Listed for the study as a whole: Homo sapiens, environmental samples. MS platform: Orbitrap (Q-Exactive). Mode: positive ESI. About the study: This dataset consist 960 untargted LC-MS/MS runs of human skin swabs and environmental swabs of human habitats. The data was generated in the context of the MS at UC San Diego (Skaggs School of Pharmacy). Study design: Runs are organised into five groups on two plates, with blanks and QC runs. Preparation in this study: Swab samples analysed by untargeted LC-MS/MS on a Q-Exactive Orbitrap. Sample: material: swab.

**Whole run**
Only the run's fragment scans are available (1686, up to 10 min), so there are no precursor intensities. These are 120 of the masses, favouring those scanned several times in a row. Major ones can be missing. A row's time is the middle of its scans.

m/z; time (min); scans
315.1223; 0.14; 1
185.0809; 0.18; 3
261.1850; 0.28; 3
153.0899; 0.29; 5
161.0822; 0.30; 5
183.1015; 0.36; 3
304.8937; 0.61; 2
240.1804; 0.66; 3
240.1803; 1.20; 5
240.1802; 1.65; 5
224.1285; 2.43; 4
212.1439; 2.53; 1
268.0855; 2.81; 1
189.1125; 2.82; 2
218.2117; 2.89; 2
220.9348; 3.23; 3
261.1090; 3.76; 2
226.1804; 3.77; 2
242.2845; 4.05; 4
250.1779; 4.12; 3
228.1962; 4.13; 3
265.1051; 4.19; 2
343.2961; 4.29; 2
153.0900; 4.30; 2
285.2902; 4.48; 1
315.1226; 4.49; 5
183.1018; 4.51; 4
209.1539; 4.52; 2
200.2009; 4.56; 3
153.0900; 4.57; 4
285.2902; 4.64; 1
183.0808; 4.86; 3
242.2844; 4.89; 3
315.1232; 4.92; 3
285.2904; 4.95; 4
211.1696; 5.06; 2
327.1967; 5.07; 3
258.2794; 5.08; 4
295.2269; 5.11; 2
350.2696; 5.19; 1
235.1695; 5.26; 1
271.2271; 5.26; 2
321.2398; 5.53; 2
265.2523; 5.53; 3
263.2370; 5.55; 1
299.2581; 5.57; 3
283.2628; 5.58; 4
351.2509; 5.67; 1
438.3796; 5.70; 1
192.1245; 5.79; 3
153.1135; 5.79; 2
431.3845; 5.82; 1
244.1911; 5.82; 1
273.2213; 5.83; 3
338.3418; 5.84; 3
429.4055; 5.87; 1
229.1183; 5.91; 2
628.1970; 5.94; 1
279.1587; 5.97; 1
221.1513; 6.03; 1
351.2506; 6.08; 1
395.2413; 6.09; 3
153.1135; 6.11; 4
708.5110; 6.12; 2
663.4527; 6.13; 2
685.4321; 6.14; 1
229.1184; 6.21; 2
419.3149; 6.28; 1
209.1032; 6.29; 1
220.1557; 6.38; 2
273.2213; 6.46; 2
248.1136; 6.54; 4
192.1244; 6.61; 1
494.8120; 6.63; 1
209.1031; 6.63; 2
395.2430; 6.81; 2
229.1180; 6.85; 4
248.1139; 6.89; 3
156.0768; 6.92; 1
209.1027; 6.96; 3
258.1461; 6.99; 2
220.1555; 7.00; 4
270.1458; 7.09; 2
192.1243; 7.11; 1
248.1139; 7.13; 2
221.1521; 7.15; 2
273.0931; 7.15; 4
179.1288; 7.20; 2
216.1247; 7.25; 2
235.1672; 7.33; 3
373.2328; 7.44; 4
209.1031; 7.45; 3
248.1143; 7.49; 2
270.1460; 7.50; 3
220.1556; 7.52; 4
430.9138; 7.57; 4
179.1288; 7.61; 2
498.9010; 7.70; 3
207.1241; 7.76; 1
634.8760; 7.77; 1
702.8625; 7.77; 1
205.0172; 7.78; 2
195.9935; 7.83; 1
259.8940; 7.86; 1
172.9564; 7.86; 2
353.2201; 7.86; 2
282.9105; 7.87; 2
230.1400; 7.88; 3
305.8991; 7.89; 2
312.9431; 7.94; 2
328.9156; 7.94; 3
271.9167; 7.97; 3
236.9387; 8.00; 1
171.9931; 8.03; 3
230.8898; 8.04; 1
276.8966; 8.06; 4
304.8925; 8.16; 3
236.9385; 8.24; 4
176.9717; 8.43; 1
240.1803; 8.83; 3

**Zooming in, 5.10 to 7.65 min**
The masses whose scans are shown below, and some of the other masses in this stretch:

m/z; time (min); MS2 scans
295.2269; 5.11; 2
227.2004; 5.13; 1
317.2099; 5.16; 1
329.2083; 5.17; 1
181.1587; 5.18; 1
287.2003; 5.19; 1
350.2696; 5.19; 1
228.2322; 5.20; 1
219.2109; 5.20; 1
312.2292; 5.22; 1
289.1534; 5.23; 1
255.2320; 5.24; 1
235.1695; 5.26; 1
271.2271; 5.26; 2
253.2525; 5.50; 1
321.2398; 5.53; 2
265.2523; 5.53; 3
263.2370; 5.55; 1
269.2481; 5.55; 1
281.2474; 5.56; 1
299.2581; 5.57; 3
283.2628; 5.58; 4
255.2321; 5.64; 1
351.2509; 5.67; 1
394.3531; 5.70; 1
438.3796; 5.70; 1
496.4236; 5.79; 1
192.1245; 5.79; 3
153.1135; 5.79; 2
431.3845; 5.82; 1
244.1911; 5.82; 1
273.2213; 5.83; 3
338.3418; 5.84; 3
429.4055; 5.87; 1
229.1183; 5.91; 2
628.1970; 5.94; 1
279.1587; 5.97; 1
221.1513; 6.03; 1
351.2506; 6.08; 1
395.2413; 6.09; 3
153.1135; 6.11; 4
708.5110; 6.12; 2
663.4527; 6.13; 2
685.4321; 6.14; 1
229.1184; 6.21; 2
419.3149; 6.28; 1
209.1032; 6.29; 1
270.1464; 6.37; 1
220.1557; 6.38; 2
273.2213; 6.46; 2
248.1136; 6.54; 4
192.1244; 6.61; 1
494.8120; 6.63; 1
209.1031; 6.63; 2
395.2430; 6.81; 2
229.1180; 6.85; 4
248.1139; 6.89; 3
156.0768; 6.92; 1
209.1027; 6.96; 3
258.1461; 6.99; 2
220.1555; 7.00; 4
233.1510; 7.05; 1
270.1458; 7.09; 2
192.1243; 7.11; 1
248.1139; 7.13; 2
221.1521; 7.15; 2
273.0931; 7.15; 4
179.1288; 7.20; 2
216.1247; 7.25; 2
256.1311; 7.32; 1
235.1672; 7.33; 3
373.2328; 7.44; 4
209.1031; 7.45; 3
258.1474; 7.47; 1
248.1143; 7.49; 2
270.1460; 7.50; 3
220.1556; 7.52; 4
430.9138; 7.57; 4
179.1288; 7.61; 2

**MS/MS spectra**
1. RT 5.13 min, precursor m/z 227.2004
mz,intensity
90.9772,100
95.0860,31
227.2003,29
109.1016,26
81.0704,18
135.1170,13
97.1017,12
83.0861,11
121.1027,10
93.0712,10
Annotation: Ion formula C14H27O2+; adduct and structure open. This scan alone may not settle the call.

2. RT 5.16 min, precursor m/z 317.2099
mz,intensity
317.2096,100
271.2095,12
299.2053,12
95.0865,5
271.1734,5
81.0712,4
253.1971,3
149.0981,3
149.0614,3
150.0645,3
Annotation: Low-mass fragments fit 95.0865 C7H11+.

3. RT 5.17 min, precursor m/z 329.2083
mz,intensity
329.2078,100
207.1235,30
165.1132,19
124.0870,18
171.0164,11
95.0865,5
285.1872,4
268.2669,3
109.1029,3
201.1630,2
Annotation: Ion formula C19H30NaO3+; adduct and structure open. This ion alone may not settle the call.

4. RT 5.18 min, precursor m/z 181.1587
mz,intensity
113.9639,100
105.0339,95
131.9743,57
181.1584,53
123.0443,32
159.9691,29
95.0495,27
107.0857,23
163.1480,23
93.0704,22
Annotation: Ion formula C12H21O+; adduct and structure open. Much of the strong signal is not assigned to this ion.

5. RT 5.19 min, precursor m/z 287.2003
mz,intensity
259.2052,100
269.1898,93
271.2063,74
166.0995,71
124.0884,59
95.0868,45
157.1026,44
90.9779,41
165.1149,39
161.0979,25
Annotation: Neutral losses: H2O to 269.1898, CO to 259.2052.

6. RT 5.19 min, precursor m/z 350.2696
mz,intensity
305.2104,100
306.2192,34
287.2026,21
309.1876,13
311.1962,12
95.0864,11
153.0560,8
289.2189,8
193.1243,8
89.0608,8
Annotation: Ion formula probably C21H36NO3+. Confidence 0.59.
Peak formulas, by exact mass: 95.0864: C7H11+; 153.0560: C8H9O3+; 287.2026: C19H27O2+; 305.2104: C19H29O3+ (loss of C2H7N); 306.2192: C19H30O3+•
Ranked candidates for C21H32O3 [M+NH4]+: oxymetholone, CC12CC(=CO)C(=O)CC1CCC1C2CCC2(C)C1CCC2(C)O, p=9%; Alfaxalone, CC(=O)C1CCC2C3CCC4CC(O)CCC4(C)C3C(=O)CC12C, p=4%; none of these, p=87%

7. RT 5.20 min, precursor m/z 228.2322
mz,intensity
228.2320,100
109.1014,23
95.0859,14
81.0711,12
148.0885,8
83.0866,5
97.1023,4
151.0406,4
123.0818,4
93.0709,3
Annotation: Ion formula C14H30NO+; adduct and structure open. Confidence 0.91.
Peak formulas, by exact mass: 81.0711: C6H9+; 83.0866: C6H11+; 93.0709: C7H9+; 95.0859: C7H11+; 97.1023: C7H13+; 109.1014: C8H13+; 228.2320: precursor

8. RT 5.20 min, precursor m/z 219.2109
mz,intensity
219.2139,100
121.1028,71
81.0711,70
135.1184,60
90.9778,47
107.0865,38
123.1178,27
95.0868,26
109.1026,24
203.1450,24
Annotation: Ion formula C16H27+; adduct and structure open. This scan alone may not settle the call.

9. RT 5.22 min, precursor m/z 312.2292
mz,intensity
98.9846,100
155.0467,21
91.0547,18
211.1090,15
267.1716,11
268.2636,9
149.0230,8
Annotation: Ion formula probably C14H35NO4P+. Confidence 0.54.
Peak formulas, by exact mass: 91.0547: C7H7+; 98.9846: H4O4P+; 155.0467: C4H12O4P+; 211.1090: C8H20O4P+; 267.1716: C12H28O4P+ (loss of C2H7N)

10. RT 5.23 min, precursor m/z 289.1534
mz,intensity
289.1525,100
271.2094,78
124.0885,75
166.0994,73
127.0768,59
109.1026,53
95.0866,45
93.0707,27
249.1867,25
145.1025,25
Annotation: Low-mass fragments fit 93.0707 C7H9+.

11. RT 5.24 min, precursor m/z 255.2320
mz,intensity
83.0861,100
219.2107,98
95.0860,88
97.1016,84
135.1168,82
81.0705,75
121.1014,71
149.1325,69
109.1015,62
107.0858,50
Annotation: Ion formula C16H31O2+; adduct and structure open. Confidence 1.00. Likely class: Fatty Acyls.
Peak formulas, by exact mass: 81.0705: C6H9+; 83.0861: C6H11+; 95.0860: C7H11+; 97.1016: C7H13+; 107.0858: C8H11+; 109.1015: C8H13+; 121.1014: C9H13+; 135.1168: C10H15+; 219.2107: C16H27+ (loss of 2 H2O)

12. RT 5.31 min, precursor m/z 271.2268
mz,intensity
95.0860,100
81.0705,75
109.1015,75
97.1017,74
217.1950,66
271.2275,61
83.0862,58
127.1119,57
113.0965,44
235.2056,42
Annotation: Ion C16H31O3+, likely [M+H]+ of C16H30O3; structure open. Confidence 0.91.
Peak formulas, by exact mass: 81.0705: C6H9+; 83.0862: C6H11+; 95.0860: C7H11+; 97.1017: C7H13+; 109.1015: C8H13+; 113.0965: C7H13O+; 127.1119: C8H15O+; 217.1950: C16H25+ (loss of 3 H2O); 235.2056: C16H27O+ (loss of 2 H2O); 271.2275: precursor

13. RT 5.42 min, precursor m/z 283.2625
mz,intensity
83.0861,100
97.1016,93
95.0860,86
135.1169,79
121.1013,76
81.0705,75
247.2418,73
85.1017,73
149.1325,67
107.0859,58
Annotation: Ion formula C18H35O2+; adduct and structure open. Confidence 1.00.
Peak formulas, by exact mass: 81.0705: C6H9+; 83.0861: C6H11+; 85.1017: C6H13+; 95.0860: C7H11+; 97.1016: C7H13+; 107.0859: C8H11+; 121.1013: C9H13+; 135.1169: C10H15+; 149.1325: C11H17+; 247.2418: C18H31+ (loss of 2 H2O)

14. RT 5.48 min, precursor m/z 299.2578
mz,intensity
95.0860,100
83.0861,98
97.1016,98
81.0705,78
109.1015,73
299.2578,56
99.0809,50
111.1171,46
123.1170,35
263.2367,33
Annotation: Ion formula C18H35O3+; adduct and structure open. Confidence 1.00.
Peak formulas, by exact mass: 81.0705: C6H9+; 83.0861: C6H11+; 95.0860: C7H11+; 97.1016: C7H13+; 99.0809: C6H11O+; 109.1015: C8H13+; 111.1171: C8H15+; 123.1170: C9H15+; 263.2367: C18H31O+ (loss of 2 H2O); 299.2578: precursor

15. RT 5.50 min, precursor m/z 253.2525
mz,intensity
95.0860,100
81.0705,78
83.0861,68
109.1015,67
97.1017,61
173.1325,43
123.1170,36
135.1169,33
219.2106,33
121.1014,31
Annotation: Ion formula C17H33O+; adduct and structure open. Confidence 1.00.
Peak formulas, by exact mass: 81.0705: C6H9+; 83.0861: C6H11+; 95.0860: C7H11+; 97.1017: C7H13+; 109.1015: C8H13+; 121.1014: C9H13+; 123.1170: C9H15+; 135.1169: C10H15+; 219.2106: C16H27+

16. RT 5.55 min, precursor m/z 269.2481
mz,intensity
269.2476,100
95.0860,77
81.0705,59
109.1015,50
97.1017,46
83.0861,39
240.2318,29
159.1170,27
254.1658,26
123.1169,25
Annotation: Ion formula C17H33O2+; adduct and structure open. Confidence 0.99.
Peak formulas, by exact mass: 81.0705: C6H9+; 83.0861: C6H11+; 95.0860: C7H11+; 97.1017: C7H13+; 109.1015: C8H13+; 123.1169: C9H15+; 269.2476: precursor

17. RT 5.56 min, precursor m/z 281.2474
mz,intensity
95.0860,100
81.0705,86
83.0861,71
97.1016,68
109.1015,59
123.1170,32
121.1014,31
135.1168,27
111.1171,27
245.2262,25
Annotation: Ion formula C18H33O2+; adduct and structure open. Confidence 1.00. Likely class: Fatty Acyls.
Peak formulas, by exact mass: 81.0705: C6H9+; 83.0861: C6H11+; 95.0860: C7H11+; 97.1016: C7H13+; 109.1015: C8H13+; 111.1171: C8H15+; 121.1014: C9H13+; 123.1170: C9H15+; 135.1168: C10H15+; 245.2262: C18H29+ (loss of 2 H2O)

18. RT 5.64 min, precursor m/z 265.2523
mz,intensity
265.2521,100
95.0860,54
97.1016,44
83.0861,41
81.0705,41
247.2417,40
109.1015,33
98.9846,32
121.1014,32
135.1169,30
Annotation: Ion formula C18H33O+; adduct and structure open. Confidence 1.00.
Peak formulas, by exact mass: 81.0705: C6H9+; 83.0861: C6H11+; 95.0860: C7H11+; 97.1016: C7H13+; 109.1015: C8H13+; 121.1014: C9H13+; 135.1169: C10H15+; 247.2417: C18H31+ (loss of H2O); 265.2521: precursor

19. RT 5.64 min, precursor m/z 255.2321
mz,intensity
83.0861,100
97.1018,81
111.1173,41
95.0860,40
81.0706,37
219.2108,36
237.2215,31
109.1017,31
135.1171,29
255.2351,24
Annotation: Ion formula C16H31O2+; adduct and structure open. Confidence 1.00. Likely class: Fatty Acyls.
Peak formulas, by exact mass: 81.0706: C6H9+; 83.0861: C6H11+; 95.0860: C7H11+; 97.1018: C7H13+; 109.1017: C8H13+; 111.1173: C8H15+; 135.1171: C10H15+; 219.2108: C16H27+ (loss of 2 H2O); 237.2215: C16H29O+ (loss of H2O); 255.2351: precursor

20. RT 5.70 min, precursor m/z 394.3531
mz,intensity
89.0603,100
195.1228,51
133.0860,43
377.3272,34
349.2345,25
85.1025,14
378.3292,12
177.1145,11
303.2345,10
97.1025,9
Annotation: Ion C21H48NO5+, likely [M+NH4]+ of C21H44O5; structure open. Confidence 0.93. Likely class: Organooxygen compounds.
Peak formulas, by exact mass: 195.1228: C8H19O5+; 377.3272: C21H45O5+ (loss of NH3)

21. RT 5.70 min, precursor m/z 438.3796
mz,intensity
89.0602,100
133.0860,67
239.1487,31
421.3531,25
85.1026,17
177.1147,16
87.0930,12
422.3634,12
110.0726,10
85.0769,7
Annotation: Ion C23H52NO6+, likely [M+NH4]+ of C23H48O6; structure open. Confidence 0.97. Likely class: Organooxygen compounds.
Peak formulas, by exact mass: 239.1487: C10H23O6+; 421.3531: C23H49O6+ (loss of NH3)

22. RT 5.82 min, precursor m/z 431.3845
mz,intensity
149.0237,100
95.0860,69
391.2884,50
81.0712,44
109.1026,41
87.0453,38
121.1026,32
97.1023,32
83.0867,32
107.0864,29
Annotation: Low-mass fragments fit 107.0864 C8H11+, 95.0860 C7H11+.

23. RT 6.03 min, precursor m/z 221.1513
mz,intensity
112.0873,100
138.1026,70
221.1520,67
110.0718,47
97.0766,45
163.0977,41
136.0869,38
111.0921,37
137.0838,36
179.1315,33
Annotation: Ion C10H17N6+, likely [M+H]+ of C10H16N6; structure open. Confidence 0.81.
Peak formulas, by exact mass: 97.0766: C5H9N2+; 110.0718: C5H8N3+; 111.0921: C6H11N2+; 112.0873: C5H10N3+; 136.0869: C7H10N3+ (loss of C3H7N3); 138.1026: C7H12N3+ (loss of C3H5N3); 163.0977: C8H11N4+ (loss of C2H6N2); 221.1520: precursor

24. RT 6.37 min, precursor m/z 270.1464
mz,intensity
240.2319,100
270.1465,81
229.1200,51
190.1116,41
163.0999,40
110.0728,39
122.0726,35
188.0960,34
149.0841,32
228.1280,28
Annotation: Unknown.

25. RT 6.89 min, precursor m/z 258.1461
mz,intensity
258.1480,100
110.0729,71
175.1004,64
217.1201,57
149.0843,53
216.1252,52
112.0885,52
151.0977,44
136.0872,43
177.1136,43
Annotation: Ion formula probably C12H16N7+. This ion alone may not settle the call. Much of the strong signal is not assigned to this ion.

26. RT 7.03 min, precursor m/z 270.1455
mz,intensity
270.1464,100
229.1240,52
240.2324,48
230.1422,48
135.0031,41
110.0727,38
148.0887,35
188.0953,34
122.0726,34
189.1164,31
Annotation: Unassigned.

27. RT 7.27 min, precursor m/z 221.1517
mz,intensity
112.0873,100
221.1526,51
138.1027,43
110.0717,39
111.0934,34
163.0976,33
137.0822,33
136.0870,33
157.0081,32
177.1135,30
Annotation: Ion C10H17N6+, likely [M+H]+ of C10H16N6; structure open. This scan alone may not settle the call. Confidence 0.78.
Peak formulas, by exact mass: 110.0717: C5H8N3+; 112.0873: C5H10N3+; 136.0870: C7H10N3+ (loss of C3H7N3); 137.0822: C6H9N4+ (loss of C4H8N2); 138.1027: C7H12N3+ (loss of C3H5N3); 163.0976: C8H11N4+ (loss of C2H6N2); 221.1526: precursor

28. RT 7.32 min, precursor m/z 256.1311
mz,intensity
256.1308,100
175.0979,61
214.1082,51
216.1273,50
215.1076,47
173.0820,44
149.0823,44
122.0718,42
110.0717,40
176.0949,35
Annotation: Low-mass fragments fit 110.0717 C5H8N3+. Often a marker: 110.0717 (histidine immonium); isomers are possible.

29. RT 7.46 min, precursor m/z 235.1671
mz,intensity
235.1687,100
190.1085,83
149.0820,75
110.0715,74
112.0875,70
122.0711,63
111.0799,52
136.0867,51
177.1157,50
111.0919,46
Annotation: Low-mass fragments fit 136.0867 C7H10N3+, 122.0711 C6H8N3+, 110.0715 C5H8N3+. Often a marker: 110.0715 (histidine immonium); isomers are possible.

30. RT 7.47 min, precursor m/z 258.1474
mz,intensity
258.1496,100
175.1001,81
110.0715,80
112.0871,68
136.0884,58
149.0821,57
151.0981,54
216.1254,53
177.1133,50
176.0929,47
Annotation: Low-mass fragments fit 151.0981 C7H11N4+, 112.0871 C5H10N3+, 110.0715 C5H8N3+. Often a marker: 110.0715 (histidine immonium); isomers are possible.

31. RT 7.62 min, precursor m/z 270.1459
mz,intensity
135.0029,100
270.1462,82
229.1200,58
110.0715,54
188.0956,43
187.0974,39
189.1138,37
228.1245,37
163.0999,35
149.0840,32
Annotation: Low-mass fragments fit 110.0715 C5H8N3+. Often a marker: 110.0715 (histidine immonium); isomers are possible.

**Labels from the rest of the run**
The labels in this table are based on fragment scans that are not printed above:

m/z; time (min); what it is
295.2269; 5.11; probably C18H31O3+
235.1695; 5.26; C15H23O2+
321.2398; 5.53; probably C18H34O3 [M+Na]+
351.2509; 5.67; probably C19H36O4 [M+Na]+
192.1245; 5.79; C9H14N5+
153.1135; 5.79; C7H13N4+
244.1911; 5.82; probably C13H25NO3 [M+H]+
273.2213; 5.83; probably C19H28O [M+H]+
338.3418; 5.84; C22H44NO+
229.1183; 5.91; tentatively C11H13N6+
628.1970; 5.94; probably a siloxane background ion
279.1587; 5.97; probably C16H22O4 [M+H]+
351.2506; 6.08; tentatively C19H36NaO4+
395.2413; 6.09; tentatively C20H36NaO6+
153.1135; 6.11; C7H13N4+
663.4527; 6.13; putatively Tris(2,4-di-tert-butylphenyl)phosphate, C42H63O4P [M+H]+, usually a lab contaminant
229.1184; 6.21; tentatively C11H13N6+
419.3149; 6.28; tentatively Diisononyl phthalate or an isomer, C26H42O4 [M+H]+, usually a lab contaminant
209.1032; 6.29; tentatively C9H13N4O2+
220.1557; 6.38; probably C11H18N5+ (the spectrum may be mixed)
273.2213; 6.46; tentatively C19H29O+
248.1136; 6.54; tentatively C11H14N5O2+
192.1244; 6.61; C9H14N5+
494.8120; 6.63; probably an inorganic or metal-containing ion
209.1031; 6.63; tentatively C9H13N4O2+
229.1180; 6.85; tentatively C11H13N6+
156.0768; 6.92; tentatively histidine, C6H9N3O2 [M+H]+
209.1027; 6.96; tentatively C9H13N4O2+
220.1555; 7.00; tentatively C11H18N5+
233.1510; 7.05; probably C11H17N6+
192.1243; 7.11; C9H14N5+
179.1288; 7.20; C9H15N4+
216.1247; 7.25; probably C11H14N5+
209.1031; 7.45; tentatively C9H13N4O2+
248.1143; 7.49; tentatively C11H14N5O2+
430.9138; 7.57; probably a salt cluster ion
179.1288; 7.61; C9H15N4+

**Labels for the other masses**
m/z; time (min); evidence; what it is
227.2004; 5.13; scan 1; probably C14H27O2+
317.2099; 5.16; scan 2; no label
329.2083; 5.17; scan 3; probably C19H30NaO3+
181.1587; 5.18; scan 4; probably C12H21O+ (the spectrum may be mixed)
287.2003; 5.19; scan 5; no label
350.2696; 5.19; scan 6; tentatively C21H36NO3+
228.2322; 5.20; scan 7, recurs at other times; C14H30NO+ (perhaps background, or a peak's tail)
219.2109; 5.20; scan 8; probably C16H27+
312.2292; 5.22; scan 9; tentatively C14H35NO4P+
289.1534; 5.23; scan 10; no label
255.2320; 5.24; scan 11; C16H31O2+
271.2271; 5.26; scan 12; probably C16H30O3 [M+H]+
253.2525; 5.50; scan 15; C17H33O+
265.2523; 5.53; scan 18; C18H33O+
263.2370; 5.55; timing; probably [M+H-2H2O]+ of the molecule that gives 321.2398 (C18H34O3)
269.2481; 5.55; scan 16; C17H33O2+
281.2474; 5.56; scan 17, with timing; probably [M+H-H2O]+ of the molecule that gives 321.2398 (C18H34O3)
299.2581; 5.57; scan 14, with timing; probably [M+H]+ of the molecule that gives 321.2398 (C18H34O3)
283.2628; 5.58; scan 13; C18H35O2+
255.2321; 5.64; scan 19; C16H31O2+
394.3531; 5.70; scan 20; probably C21H44O5 [M+NH4]+
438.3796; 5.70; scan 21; probably C23H48O6 [M+NH4]+
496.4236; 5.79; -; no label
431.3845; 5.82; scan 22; no label
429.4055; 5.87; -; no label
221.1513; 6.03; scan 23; probably C10H16N6 [M+H]+
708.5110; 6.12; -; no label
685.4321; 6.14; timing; probably [M+Na]+ of the molecule that gives 663.4527 (putatively Tris(2,4-di-tert-butylphenyl)phosphate), usually a lab contaminant
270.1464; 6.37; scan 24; no label
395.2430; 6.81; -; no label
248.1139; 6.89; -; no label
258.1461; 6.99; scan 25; tentatively C12H16N7+ (the spectrum may be mixed)
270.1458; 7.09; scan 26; no label
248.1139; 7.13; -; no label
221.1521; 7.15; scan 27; probably C10H16N6 [M+H]+
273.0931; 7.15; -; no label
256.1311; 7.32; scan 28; no label
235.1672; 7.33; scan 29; no label
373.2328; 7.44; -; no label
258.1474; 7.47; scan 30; no label
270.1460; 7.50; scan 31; no label
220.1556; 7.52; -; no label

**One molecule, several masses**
- At 5.53 min, 4 masses probably come from one molecule, C18H34O3: 321.2398 [M+Na]+, 299.2581 [M+H]+, 281.2474 [M+H-H2O]+ and 263.2370 [M+H-2H2O]+.
- At 6.13 min, 2 masses probably come from one molecule, putatively Tris(2,4-di-tert-butylphenyl)phosphate (C42H63O4P), usually a lab contaminant: 663.4527 [M+H]+ and 685.4321 [M+Na]+.